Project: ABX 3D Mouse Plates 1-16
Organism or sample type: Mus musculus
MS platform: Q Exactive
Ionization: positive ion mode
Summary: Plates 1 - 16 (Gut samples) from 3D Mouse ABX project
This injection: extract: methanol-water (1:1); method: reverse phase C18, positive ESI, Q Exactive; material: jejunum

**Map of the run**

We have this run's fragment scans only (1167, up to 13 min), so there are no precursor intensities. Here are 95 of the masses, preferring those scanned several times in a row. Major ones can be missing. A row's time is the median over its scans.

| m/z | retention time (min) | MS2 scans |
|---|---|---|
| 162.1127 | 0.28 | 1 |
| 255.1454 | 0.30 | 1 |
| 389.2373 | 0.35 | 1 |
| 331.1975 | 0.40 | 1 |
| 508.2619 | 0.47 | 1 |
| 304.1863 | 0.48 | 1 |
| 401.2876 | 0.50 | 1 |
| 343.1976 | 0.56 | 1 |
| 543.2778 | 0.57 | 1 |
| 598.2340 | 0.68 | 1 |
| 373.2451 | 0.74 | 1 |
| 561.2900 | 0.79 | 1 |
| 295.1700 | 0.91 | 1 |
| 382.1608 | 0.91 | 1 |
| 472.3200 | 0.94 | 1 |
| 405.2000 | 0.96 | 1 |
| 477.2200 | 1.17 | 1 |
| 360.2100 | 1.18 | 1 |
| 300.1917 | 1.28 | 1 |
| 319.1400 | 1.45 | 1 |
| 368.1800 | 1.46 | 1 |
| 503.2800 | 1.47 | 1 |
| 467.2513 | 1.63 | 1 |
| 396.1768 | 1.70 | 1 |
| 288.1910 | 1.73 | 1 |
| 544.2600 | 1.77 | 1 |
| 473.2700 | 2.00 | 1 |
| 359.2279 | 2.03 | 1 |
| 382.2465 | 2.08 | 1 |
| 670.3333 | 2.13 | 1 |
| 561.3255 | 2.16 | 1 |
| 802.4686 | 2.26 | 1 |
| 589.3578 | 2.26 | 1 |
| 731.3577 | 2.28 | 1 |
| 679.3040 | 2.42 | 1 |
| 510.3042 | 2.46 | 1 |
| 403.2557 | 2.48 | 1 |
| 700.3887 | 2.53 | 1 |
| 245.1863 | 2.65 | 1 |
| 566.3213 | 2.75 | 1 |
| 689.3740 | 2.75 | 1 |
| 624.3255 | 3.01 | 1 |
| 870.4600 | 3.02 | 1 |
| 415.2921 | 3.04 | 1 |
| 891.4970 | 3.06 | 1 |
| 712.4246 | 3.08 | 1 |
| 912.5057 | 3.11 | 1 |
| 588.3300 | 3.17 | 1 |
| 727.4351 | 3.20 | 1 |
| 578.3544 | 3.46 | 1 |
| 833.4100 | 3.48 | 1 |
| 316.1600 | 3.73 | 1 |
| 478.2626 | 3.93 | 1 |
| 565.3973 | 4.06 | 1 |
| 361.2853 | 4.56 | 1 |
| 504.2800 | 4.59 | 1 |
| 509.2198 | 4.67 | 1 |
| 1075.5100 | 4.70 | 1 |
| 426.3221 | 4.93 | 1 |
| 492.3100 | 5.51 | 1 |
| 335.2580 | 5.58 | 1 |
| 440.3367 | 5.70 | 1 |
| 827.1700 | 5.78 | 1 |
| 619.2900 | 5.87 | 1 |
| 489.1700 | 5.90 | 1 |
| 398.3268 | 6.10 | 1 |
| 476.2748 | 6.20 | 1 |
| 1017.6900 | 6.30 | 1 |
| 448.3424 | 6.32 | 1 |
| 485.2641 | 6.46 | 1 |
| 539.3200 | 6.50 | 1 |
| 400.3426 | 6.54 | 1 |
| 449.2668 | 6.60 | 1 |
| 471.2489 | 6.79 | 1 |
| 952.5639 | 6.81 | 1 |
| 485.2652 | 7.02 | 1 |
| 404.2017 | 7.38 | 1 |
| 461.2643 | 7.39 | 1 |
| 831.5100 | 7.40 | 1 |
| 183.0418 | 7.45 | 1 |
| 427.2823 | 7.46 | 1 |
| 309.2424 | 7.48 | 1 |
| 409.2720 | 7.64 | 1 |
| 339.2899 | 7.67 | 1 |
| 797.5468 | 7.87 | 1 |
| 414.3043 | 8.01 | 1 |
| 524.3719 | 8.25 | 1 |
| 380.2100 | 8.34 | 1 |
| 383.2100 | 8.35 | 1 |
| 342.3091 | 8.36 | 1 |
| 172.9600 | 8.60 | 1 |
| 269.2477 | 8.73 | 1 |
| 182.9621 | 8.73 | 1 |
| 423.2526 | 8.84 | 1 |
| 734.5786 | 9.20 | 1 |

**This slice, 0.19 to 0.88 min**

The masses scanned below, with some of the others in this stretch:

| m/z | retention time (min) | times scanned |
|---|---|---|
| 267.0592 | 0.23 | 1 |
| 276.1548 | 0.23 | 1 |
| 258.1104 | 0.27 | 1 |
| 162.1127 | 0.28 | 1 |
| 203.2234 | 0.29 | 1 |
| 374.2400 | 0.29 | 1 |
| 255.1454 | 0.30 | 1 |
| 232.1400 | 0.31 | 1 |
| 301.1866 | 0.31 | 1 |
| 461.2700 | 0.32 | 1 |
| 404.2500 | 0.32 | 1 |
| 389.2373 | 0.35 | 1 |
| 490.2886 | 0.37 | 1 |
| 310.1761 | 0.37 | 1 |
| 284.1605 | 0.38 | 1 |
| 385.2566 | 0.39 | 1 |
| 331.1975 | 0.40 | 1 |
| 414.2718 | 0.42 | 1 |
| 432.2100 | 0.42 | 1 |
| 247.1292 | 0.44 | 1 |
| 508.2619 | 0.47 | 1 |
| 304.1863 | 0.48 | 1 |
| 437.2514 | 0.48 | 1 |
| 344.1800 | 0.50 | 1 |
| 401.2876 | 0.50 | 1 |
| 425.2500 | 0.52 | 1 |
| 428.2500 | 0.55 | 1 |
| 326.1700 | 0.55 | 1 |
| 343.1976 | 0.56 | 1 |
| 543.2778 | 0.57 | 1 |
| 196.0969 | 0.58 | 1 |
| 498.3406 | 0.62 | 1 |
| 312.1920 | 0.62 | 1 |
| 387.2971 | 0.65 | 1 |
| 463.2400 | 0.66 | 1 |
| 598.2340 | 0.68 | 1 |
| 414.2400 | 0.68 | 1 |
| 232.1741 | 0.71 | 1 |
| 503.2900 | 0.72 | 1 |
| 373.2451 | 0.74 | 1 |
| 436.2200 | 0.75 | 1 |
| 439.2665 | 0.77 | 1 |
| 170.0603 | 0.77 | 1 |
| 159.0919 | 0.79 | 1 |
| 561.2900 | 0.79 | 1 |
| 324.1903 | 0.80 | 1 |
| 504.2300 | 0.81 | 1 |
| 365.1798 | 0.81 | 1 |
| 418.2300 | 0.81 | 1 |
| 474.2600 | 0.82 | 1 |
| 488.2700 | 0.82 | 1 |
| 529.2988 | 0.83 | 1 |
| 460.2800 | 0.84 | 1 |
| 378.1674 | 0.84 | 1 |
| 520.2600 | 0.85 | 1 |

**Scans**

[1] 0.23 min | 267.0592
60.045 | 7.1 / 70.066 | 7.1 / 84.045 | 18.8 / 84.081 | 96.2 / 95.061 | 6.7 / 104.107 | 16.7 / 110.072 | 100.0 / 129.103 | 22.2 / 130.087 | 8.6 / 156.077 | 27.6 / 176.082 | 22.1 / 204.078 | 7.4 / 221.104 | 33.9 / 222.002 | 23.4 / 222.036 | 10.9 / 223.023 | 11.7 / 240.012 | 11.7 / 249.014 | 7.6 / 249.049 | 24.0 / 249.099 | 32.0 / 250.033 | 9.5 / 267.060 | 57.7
Losses from the precursor: H2O to 249.049, C2H7N to 222.002. By mass alone: 95.061 C5H7N2+, 84.081 C5H10N+, 84.045 C4H6NO+, 70.066 C4H8N+, 60.045 C2H6NO+.

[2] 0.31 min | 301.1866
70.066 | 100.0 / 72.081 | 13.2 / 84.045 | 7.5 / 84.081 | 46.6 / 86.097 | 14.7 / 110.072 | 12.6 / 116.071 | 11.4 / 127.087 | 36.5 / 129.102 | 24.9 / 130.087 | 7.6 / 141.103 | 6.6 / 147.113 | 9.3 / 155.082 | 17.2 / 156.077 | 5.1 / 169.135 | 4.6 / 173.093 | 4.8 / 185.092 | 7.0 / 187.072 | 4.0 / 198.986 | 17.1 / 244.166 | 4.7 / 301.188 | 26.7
Ion C13H25N4O4+, likely [M+H]+ of C13H24N4O4; structure open.
Chance of each structure for C13H24N4O4 [M+H]+: glycylprolyllysine, NCCCCC(NC(=O)C1CCCN1C(=O)CN)C(=O)O, p=0.53; something else, p=0.47
Fragment ions: 70.066 = C4H8N+; 72.081 = C4H10N+; 84.045 = C4H6NO+; 84.081 = C5H10N+; 86.097 = C5H12N+; 110.072 = C5H8N3+ (C8H17NO4 lost); 116.071 = C5H10NO2+ (C8H15N3O2 lost); 127.087 = C6H11N2O+ (C7H14N2O3 lost); 130.087 = C6H12NO2+ (C7H13N3O2 lost); 141.103 = C7H13N2O+ (C6H12N2O3 lost); 147.113 = C6H15N2O2+ (C7H10N2O2 lost); 155.082 = C7H11N2O2+ (C6H14N2O2 lost); 156.077 = C6H10N3O2+ (C7H15NO2 lost); 169.135 = C9H17N2O+ (C4H8N2O3 lost); 173.093 = C7H13N2O3+ (C6H12N2O lost); 185.092 = C8H13N2O3+ (C5H12N2O lost); 187.072 = C7H11N2O4+ (C6H14N2 lost); 244.166 = C11H22N3O3+ (C2H3NO lost); 301.188 = precursor

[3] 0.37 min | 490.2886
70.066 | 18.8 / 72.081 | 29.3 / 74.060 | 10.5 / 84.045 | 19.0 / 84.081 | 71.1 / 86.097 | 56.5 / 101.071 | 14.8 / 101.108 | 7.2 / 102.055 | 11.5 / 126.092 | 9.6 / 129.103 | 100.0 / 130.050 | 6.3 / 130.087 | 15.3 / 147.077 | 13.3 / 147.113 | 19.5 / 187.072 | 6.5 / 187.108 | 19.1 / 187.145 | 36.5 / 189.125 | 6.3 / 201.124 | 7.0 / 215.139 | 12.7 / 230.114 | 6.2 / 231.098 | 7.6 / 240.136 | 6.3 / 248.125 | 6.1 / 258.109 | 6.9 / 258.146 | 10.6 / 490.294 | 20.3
Ion C21H40N5O8+, likely [M+H]+ of C21H39N5O8; structure open. Likely class: Polypeptides.
Chance of each structure for C21H39N5O8 [M+H]+: CC(C)CC(N)C(=O)NC(C(=O)NC(CCC(=O)O)C(=O)NC(CCCCN)C(=O)O)C(C)O (in silico), p=0.08; CCC(C)C(N)C(=O)NC(C(=O)NC(CCC(=O)O)C(=O)NC(CCCCN)C(=O)O)C(C)O (in silico), p=0.05; something else, p=0.87
Fragment ions: 70.066 = C4H8N+; 72.081 = C4H10N+; 74.060 = C3H8NO+; 84.045 = C4H6NO+; 84.081 = C5H10N+; 86.097 = C5H12N+; 101.071 = C4H9N2O+; 101.108 = C5H13N2+; 102.055 = C4H8NO2+; 126.092 = C7H12NO+; 130.050 = C5H8NO3+; 130.087 = C6H12NO2+; 147.077 = C5H11N2O3+; 147.113 = C6H15N2O2+; 187.072 = C7H11N2O4+; 187.108 = C8H15N2O3+; 187.145 = C9H19N2O2+; 189.125 = C8H17N2O3+; 201.124 = C9H17N2O3+; 215.139 = C10H19N2O3+; 230.114 = C9H16N3O4+; 231.098 = C9H15N2O5+; 248.125 = C9H18N3O5+; 258.109 = C10H16N3O5+; 258.146 = C11H20N3O4+

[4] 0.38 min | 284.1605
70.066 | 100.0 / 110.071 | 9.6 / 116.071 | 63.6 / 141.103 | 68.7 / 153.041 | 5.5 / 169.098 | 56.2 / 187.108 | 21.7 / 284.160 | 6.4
Tentatively Pro-Ala-Pro, CC(NC(=O)C1CCCN1)C(=O)N1CCCC1C(=O)O or a related isomer (C13H21N3O4, [M+H]+). Likely class: Polypeptides.
Fragment ions: 70.066 = C4H8N+; 110.071 = C5H8N3+ (C8H14O4 lost); 116.071 = C5H10NO2+ (C8H12N2O2 lost); 141.103 = C7H13N2O+ (C6H9NO3 lost); 169.098 = C8H13N2O2+ (C5H9NO2 lost); 187.108 = C8H15N2O3+ (C5H7NO lost); 284.160 = precursor

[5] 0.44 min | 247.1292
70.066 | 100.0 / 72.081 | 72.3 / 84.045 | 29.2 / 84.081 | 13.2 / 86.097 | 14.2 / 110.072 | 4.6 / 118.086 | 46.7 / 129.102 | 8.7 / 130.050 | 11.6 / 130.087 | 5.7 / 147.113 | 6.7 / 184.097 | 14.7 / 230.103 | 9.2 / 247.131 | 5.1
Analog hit: H-Pro-Val-OH | CC(C)C(NC(=O)C1CCCN1)C(=O)O | [M+H]+ | delta +31.9898 | +O2. Formula C10H18N2O5, [M+H]+. The link is tentative.
Fragment ions: 70.066 = C4H8N+ (C6H11NO5 lost); 72.081 = C4H10N+ (C6H9NO5 lost); 84.045 = C4H6NO+ (C6H13NO4 lost); 84.081 = C5H10N+ (C5H9NO5 lost); 86.097 = C5H12N+ (C5H7NO5 lost); 118.086 = C5H12NO2+ (C5H7NO3 lost); 130.087 = C6H12NO2+ (C4H7NO3 lost); 147.113 = C6H15N2O2+ (C4H4O3 lost); 247.131 = precursor

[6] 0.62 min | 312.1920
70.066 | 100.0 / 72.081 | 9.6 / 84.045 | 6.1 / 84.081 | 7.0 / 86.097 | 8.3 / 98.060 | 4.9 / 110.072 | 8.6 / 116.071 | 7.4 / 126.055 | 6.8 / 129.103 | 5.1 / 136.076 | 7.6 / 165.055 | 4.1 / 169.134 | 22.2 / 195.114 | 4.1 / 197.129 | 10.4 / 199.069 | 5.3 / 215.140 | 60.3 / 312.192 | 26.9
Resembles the [M+H]+ spectrum of prolylprolyllysine (NCCCCC(NC(=O)C1CCCN1C(=O)C1CCCN1)C(=O)O, m/z 341.2183); the precursor differs by -CH3N. Formula C15H25N3O4, [M+H]+. Treat the relationship as a lead only.
Fragment ions: 70.066 = C4H8N+; 72.081 = C4H10N+; 84.045 = C4H6NO+; 84.081 = C5H10N+; 86.097 = C5H12N+; 98.060 = C5H8NO+; 110.072 = C5H8N3+; 116.071 = C5H10NO2+ (C10H16N2O2 lost); 126.055 = C6H8NO2+ (C9H18N2O2 lost); 136.076 = C8H10NO+ (C7H16N2O3 lost); 195.114 = C10H15N2O2+ (C5H11NO2 lost); 197.129 = C10H17N2O2+ (C5H9NO2 lost); 215.140 = C10H19N2O3+ (C5H7NO lost); 312.192 = precursor

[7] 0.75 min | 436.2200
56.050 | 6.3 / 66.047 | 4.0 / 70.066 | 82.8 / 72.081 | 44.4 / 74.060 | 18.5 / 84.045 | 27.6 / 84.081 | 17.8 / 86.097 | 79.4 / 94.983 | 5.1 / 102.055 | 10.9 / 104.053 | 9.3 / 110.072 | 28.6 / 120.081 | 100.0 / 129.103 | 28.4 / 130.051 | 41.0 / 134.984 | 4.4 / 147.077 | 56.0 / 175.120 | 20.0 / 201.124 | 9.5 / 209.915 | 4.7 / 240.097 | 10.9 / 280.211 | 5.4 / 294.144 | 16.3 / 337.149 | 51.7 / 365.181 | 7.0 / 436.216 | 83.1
By mass alone: 147.077 C5H11N2O3+, 130.051 C5H8NO3+, 120.081 C8H10N+, 110.072 C5H8N3+, 102.055 C4H8NO2+, 86.097 C5H12N+, 84.081 C5H10N+, 84.045 C4H6NO+, 74.060 C3H8NO+, 72.081 C4H10N+, 70.066 C4H8N+, 56.050 C3H6N+.

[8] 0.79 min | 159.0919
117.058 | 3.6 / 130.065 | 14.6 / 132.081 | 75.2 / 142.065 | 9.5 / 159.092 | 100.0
Ion C10H11N2+, likely [M+H]+ of C10H10N2; structure open.
Chance of each structure for C10H10N2 [M+H]+: 1,2,3,4-tetrahydropyrrolo[2,3-b]indole, c1ccc2c3c([nH]c2c1)NCC3, p=0.15; something else, p=0.85
Fragment ions: 130.065 = C9H8N+ (CH3N lost); 132.081 = C9H10N+ (HCN lost); 142.065 = C10H8N+ (NH3 lost); 159.092 = precursor

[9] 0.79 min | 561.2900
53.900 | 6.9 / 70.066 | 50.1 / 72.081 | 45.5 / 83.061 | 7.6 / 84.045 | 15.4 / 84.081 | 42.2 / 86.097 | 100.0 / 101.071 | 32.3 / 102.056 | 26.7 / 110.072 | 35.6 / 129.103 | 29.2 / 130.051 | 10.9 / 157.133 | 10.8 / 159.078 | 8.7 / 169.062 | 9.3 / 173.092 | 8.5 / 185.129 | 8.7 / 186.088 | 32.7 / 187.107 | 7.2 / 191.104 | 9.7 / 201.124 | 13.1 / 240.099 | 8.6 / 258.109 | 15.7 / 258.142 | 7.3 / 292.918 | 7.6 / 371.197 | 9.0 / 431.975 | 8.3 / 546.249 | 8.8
By mass alone: 173.092 C7H13N2O3+, 130.051 C5H8NO3+, 110.072 C5H8N3+, 102.056 C4H8NO2+, 101.071 C4H9N2O+, 86.097 C5H12N+, 84.081 C5H10N+, 84.045 C4H6NO+, 83.061 C4H7N2+, 72.081 C4H10N+, 70.066 C4H8N+.

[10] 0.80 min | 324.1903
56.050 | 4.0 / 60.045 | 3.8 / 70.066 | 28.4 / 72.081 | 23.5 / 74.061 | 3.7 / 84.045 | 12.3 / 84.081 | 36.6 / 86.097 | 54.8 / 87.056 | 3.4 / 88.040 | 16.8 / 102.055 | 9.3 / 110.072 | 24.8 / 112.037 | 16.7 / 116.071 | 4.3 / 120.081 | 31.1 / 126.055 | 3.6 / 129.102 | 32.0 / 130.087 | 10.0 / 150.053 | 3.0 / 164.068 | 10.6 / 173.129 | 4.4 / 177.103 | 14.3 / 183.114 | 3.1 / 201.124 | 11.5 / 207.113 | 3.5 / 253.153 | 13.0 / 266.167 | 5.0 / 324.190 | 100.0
Tentative composition C14H27N3NaO4+.
Fragment ions: 56.050 = C3H6N+; 60.045 = C2H6NO+; 70.066 = C4H8N+; 72.081 = C4H10N+; 74.061 = C3H8NO+; 84.045 = C4H6NO+; 84.081 = C5H10N+; 86.097 = C5H12N+; 87.056 = C3H7N2O+; 88.040 = C3H6NO2+; 102.055 = C4H8NO2+; 110.072 = C5H8N3+; 112.037 = C3H7NNaO2+; 116.071 = C5H10NO2+; 120.081 = C8H10N+; 126.055 = C6H8NO2+ (C8H19N2NaO2 lost); 130.087 = C6H12NO2+ (C8H15N2NaO2 lost); 150.053 = C6H9NNaO2+ (C8H18N2O2 lost); 164.068 = C7H11NNaO2+ (C7H16N2O2 lost); 173.129 = C8H17N2O2+ (C6H10NNaO2 lost); 177.103 = C10H13N2O+; 201.124 = C9H17N2O3+ (C5H10NNaO lost); 207.113 = C11H15N2O2+; 253.153 = C11H22N2NaO3+ (C3H5NO lost); 324.190 = precursor

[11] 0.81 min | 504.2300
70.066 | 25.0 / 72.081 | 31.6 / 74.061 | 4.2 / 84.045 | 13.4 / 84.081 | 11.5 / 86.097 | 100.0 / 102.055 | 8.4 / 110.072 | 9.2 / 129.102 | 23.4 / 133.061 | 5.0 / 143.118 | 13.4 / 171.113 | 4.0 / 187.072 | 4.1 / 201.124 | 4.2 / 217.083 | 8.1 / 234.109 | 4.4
Tentative composition C20H34N5O10+.
Fragment ions: 70.066 = C4H8N+; 72.081 = C4H10N+; 74.061 = C3H8NO+; 84.045 = C4H6NO+; 84.081 = C5H10N+; 86.097 = C5H12N+; 102.055 = C4H8NO2+; 110.072 = C5H8N3+; 133.061 = C4H9N2O3+; 143.118 = C7H15N2O+; 171.113 = C8H15N2O2+; 187.072 = C7H11N2O4+; 201.124 = C9H17N2O3+; 217.083 = C8H13N2O5+; 234.109 = C8H16N3O5+

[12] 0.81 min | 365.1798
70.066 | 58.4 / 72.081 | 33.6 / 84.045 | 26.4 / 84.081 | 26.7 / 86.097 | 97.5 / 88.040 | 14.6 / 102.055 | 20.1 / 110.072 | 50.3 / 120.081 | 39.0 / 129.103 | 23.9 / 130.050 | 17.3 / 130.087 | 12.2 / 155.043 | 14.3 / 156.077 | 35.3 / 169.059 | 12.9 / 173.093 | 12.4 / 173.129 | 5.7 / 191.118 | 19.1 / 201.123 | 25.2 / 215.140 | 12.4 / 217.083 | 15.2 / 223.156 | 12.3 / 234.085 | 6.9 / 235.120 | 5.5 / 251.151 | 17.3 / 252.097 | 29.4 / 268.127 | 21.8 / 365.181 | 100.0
Tentative composition C15H26N4NaO5+. This ion alone may not settle the call.
Fragment ions: 70.066 = C4H8N+; 72.081 = C4H10N+; 84.045 = C4H6NO+; 84.081 = C5H10N+; 86.097 = C5H12N+; 88.040 = C3H6NO2+; 102.055 = C4H8NO2+; 110.072 = C5H8N3+; 120.081 = C8H10N+; 130.050 = C5H8NO3+; 130.087 = C6H12NO2+; 155.043 = C4H8N2NaO3+; 156.077 = C6H10N3O2+; 169.059 = C5H10N2NaO3+ (C10H16N2O2 lost); 173.093 = C7H13N2O3+ (C8H13N2NaO2 lost); 173.129 = C8H17N2O2+ (C7H9N2NaO3 lost); 191.118 = C11H15N2O+ (C4H11N2NaO4 lost); 201.123 = C9H17N2O3+ (C6H9N2NaO2 lost); 223.156 = C11H19N4O+ (C4H7NaO4 lost); 234.085 = C9H13N3NaO3+ (C6H13NO2 lost); 235.120 = C11H15N4O2+; 251.151 = C12H19N4O2+ (C3H7NaO3 lost); 252.097 = C9H15N3NaO4+ (C6H11NO lost); 268.127 = C10H19N3NaO4+ (C5H7NO lost); 365.181 = precursor

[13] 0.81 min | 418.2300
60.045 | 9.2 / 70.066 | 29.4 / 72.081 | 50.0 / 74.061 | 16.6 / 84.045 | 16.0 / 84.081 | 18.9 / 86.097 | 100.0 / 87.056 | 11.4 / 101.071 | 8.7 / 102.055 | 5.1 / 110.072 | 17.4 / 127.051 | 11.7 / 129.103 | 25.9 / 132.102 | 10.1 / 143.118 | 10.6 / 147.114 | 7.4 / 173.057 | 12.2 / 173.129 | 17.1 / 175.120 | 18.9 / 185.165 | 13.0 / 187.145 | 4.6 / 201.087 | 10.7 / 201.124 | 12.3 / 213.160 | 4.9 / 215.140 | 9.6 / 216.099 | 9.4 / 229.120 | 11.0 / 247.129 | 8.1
Tentative composition C17H32N5O7+. This ion alone may not settle the call.
Fragment ions: 60.045 = C2H6NO+; 70.066 = C4H8N+; 72.081 = C4H10N+; 74.061 = C3H8NO+; 84.045 = C4H6NO+; 84.081 = C5H10N+; 86.097 = C5H12N+; 87.056 = C3H7N2O+; 101.071 = C4H9N2O+; 102.055 = C4H8NO2+; 110.072 = C5H8N3+; 127.051 = C5H7N2O2+; 132.102 = C6H14NO2+; 143.118 = C7H15N2O+; 173.057 = C6H9N2O4+; 173.129 = C8H17N2O2+; 175.120 = C6H15N4O2+; 185.165 = C10H21N2O+; 187.145 = C9H19N2O2+; 201.087 = C8H13N2O4+; 201.124 = C9H17N2O3+; 213.160 = C11H21N2O2+; 215.140 = C10H19N2O3+; 216.099 = C8H14N3O4+; 229.120 = C10H17N2O4+ (C7H15N3O3 lost); 247.129 = C10H19N2O5+ (C7H13N3O2 lost)

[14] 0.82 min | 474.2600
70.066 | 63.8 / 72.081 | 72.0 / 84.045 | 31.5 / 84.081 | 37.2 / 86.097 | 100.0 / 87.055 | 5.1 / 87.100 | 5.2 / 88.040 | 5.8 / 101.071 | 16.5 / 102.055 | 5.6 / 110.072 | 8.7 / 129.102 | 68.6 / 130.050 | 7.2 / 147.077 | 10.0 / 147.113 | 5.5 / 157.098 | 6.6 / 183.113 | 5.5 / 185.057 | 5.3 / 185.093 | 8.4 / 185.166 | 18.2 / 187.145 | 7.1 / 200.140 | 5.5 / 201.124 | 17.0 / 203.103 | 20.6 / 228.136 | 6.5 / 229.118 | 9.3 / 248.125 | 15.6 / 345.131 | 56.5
By mass alone: 157.098 C7H13N2O2+, 147.113 C6H15N2O2+, 147.077 C5H11N2O3+, 130.050 C5H8NO3+, 110.072 C5H8N3+, 102.055 C4H8NO2+, 101.071 C4H9N2O+, 88.040 C3H6NO2+, 87.055 C3H7N2O+, 86.097 C5H12N+, 84.081 C5H10N+, 84.045 C4H6NO+, 72.081 C4H10N+, 70.066 C4H8N+. Candidate ion formulas, none certain: C25H36N3O6+, score 0.44.

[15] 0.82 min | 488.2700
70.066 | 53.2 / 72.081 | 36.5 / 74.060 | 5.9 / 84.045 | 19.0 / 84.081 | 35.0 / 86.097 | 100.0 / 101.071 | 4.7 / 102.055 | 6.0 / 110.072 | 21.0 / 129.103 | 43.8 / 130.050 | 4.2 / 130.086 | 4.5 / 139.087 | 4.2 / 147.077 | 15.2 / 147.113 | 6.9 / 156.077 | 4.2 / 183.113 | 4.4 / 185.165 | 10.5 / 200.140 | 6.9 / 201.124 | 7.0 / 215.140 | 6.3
Tentative composition C21H38N5O8+.
Fragment ions: 70.066 = C4H8N+; 72.081 = C4H10N+; 74.060 = C3H8NO+; 84.045 = C4H6NO+; 84.081 = C5H10N+; 86.097 = C5H12N+; 101.071 = C4H9N2O+; 102.055 = C4H8NO2+; 110.072 = C5H8N3+; 130.050 = C5H8NO3+; 130.086 = C6H12NO2+; 139.087 = C7H11N2O+; 147.077 = C5H11N2O3+; 147.113 = C6H15N2O2+; 156.077 = C6H10N3O2+; 183.113 = C9H15N2O2+; 185.165 = C10H21N2O+; 200.140 = C9H18N3O2+; 201.124 = C9H17N2O3+; 215.140 = C10H19N2O3+

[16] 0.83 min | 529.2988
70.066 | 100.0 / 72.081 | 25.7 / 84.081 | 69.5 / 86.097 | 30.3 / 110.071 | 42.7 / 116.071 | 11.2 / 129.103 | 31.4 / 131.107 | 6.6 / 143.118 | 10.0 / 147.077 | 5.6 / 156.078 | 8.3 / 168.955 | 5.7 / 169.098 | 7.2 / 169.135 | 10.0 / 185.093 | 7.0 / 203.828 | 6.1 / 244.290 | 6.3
Tentative composition C23H41N6O8+. This ion alone may not settle the call.
Fragment ions: 70.066 = C4H8N+; 72.081 = C4H10N+; 84.081 = C5H10N+; 86.097 = C5H12N+; 110.071 = C5H8N3+; 116.071 = C5H10NO2+; 143.118 = C7H15N2O+; 147.077 = C5H11N2O3+; 156.078 = C6H10N3O2+; 169.098 = C8H13N2O2+; 169.135 = C9H17N2O+; 185.093 = C8H13N2O3+

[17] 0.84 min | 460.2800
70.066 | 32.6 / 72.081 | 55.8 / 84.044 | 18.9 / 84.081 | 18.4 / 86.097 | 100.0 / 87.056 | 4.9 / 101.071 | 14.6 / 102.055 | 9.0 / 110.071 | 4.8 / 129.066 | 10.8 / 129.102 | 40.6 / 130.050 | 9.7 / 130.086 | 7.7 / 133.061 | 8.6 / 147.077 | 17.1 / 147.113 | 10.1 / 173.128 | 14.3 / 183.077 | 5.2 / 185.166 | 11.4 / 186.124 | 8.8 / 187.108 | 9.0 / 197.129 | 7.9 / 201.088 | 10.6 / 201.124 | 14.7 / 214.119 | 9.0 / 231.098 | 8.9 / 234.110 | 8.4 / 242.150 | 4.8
By mass alone: 147.113 C6H15N2O2+, 147.077 C5H11N2O3+, 130.086 C6H12NO2+, 130.050 C5H8NO3+, 129.066 C5H9N2O2+, 102.055 C4H8NO2+, 101.071 C4H9N2O+, 86.097 C5H12N+, 84.081 C5H10N+, 84.044 C4H6NO+, 72.081 C4H10N+, 70.066 C4H8N+. Candidate ion formulas, none certain: C25H38N3O5+, score 0.13.

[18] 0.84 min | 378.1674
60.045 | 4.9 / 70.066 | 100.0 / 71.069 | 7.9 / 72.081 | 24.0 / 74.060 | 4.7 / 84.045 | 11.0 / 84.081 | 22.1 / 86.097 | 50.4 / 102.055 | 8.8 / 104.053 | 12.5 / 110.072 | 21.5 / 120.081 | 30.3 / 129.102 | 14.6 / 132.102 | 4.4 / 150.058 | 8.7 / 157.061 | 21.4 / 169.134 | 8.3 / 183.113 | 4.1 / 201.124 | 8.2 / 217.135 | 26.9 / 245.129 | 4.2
Tentatively Pro-Phe-Asp, O=C(O)CC(NC(=O)C(Cc1ccccc1)NC(=O)C1CCCN1)C(=O)O or a related isomer (C18H23N3O6, [M+H]+).
Fragment ions: 60.045 = C2H6NO+; 70.066 = C4H8N+; 72.081 = C4H10N+; 74.060 = C3H8NO+; 84.045 = C4H6NO+; 84.081 = C5H10N+; 86.097 = C5H12N+; 102.055 = C4H8NO2+; 110.072 = C5H8N3+; 120.081 = C8H10N+; 132.102 = C6H14NO2+; 157.061 = C6H9N2O3+; 169.134 = C9H17N2O+; 183.113 = C9H15N2O2+ (C9H9NO4 lost); 201.124 = C9H17N2O3+ (C9H7NO3 lost); 217.135 = C13H17N2O+ (C5H7NO5 lost); 245.129 = C14H17N2O2+ (C4H7NO4 lost)

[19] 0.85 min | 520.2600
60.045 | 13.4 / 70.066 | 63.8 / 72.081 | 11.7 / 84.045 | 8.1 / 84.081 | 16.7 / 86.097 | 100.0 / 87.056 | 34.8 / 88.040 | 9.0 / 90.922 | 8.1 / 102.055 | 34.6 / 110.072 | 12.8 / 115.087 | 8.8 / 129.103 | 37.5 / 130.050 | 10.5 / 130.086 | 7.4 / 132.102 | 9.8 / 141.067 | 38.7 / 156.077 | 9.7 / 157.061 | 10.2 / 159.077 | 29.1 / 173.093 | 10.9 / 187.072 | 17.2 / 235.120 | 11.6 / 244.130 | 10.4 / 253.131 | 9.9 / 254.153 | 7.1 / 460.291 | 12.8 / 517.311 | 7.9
Ion C21H38N5O10+, likely [M+H]+ of C21H37N5O10; structure open. A better scan would help confirm this.
Chance of each structure for C21H37N5O10 [M+H]+: CC(C)CC(NC(=O)C(CCC(=O)O)NC(=O)C(NC(=O)CN)C(C)O)C(=O)NC(C(=O)O)C(C)O (in silico), p=0.10; something else, p=0.90
Fragment ions: 60.045 = C2H6NO+; 70.066 = C4H8N+; 72.081 = C4H10N+; 84.045 = C4H6NO+; 84.081 = C5H10N+; 86.097 = C5H12N+; 87.056 = C3H7N2O+; 88.040 = C3H6NO2+; 102.055 = C4H8NO2+; 110.072 = C5H8N3+; 115.087 = C5H11N2O+; 130.050 = C5H8NO3+; 130.086 = C6H12NO2+; 132.102 = C6H14NO2+; 141.067 = C6H9N2O2+; 156.077 = C6H10N3O2+; 157.061 = C6H9N2O3+; 159.077 = C6H11N2O3+; 173.093 = C7H13N2O3+; 187.072 = C7H11N2O4+; 235.120 = C11H15N4O2+; 244.130 = C10H18N3O4+

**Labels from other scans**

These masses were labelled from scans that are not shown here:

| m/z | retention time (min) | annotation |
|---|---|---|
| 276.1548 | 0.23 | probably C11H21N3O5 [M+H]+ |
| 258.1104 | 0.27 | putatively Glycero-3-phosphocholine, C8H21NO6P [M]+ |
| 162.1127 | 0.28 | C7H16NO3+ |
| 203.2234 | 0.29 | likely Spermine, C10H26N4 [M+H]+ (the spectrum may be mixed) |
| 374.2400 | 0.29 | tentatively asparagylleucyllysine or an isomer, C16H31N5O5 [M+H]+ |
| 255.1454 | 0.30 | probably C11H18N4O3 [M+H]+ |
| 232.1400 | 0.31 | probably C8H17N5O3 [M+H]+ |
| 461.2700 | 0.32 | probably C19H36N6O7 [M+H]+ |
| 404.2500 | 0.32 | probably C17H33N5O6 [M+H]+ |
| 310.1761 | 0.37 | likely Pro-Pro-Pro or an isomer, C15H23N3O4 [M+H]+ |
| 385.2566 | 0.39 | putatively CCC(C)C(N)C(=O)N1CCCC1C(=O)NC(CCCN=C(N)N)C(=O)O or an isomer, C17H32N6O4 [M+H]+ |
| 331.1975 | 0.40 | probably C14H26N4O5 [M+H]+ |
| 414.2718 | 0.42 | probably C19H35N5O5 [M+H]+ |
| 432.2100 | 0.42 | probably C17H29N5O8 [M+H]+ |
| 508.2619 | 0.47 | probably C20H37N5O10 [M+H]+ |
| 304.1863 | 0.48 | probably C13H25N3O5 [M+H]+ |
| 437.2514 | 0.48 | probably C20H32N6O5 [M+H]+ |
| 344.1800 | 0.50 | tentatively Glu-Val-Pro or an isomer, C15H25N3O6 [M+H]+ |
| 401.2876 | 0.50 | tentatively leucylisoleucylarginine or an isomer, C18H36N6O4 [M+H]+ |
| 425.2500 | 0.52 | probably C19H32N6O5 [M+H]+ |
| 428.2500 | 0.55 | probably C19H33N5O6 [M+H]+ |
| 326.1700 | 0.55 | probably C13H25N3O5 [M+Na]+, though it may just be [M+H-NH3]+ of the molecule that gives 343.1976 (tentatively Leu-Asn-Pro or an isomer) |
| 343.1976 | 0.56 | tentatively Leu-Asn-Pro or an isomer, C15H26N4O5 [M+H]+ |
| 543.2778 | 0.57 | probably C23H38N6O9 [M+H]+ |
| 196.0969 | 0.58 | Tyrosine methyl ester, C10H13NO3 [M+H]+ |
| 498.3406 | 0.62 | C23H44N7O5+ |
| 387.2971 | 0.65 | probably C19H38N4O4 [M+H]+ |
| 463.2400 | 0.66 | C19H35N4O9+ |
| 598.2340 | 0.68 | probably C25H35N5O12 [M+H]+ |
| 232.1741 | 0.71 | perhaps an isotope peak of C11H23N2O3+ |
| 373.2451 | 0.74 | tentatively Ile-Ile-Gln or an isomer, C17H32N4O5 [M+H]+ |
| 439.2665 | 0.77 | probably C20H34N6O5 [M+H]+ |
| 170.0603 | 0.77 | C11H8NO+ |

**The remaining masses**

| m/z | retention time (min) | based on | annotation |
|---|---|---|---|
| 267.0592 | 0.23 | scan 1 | unlabelled |
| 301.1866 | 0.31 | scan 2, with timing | probably [M+NH4]+ of the molecule that gives 284.1605 (tentatively Pro-Ala-Pro or an isomer) |
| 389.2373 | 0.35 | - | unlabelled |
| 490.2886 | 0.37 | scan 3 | probably C21H39N5O8 [M+H]+ |
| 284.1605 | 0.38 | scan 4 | tentatively Pro-Ala-Pro or an isomer, C13H21N3O4 [M+H]+ |
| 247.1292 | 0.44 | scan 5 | probably C10H18N2O5 [M+H]+ |
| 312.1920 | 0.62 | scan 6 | probably C15H25N3O4 [M+H]+ |
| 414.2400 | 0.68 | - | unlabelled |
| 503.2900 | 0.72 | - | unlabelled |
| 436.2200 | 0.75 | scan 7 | unlabelled |
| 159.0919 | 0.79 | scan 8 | probably C10H10N2 [M+H]+ |
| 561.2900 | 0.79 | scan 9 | unlabelled |
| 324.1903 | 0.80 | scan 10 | tentatively C14H27N3NaO4+ |
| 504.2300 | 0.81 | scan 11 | tentatively C20H34N5O10+ |
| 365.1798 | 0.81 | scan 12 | tentatively C15H26N4NaO5+ |
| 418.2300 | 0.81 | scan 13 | tentatively C17H32N5O7+ |
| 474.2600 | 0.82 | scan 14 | unlabelled |
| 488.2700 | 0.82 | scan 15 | tentatively C21H38N5O8+ |
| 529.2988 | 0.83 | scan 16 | tentatively C23H41N6O8+ |
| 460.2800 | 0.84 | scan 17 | unlabelled |
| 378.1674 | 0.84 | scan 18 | tentatively Pro-Phe-Asp or an isomer, C18H23N3O6 [M+H]+ |
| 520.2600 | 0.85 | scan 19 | probably C21H37N5O10 [M+H]+ |

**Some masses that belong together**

- At 0.38 min, 2 masses probably come from one molecule, tentatively Pro-Ala-Pro or an isomer (C13H21N3O4): 284.1605 [M+H]+ and 301.1866 [M+NH4]+.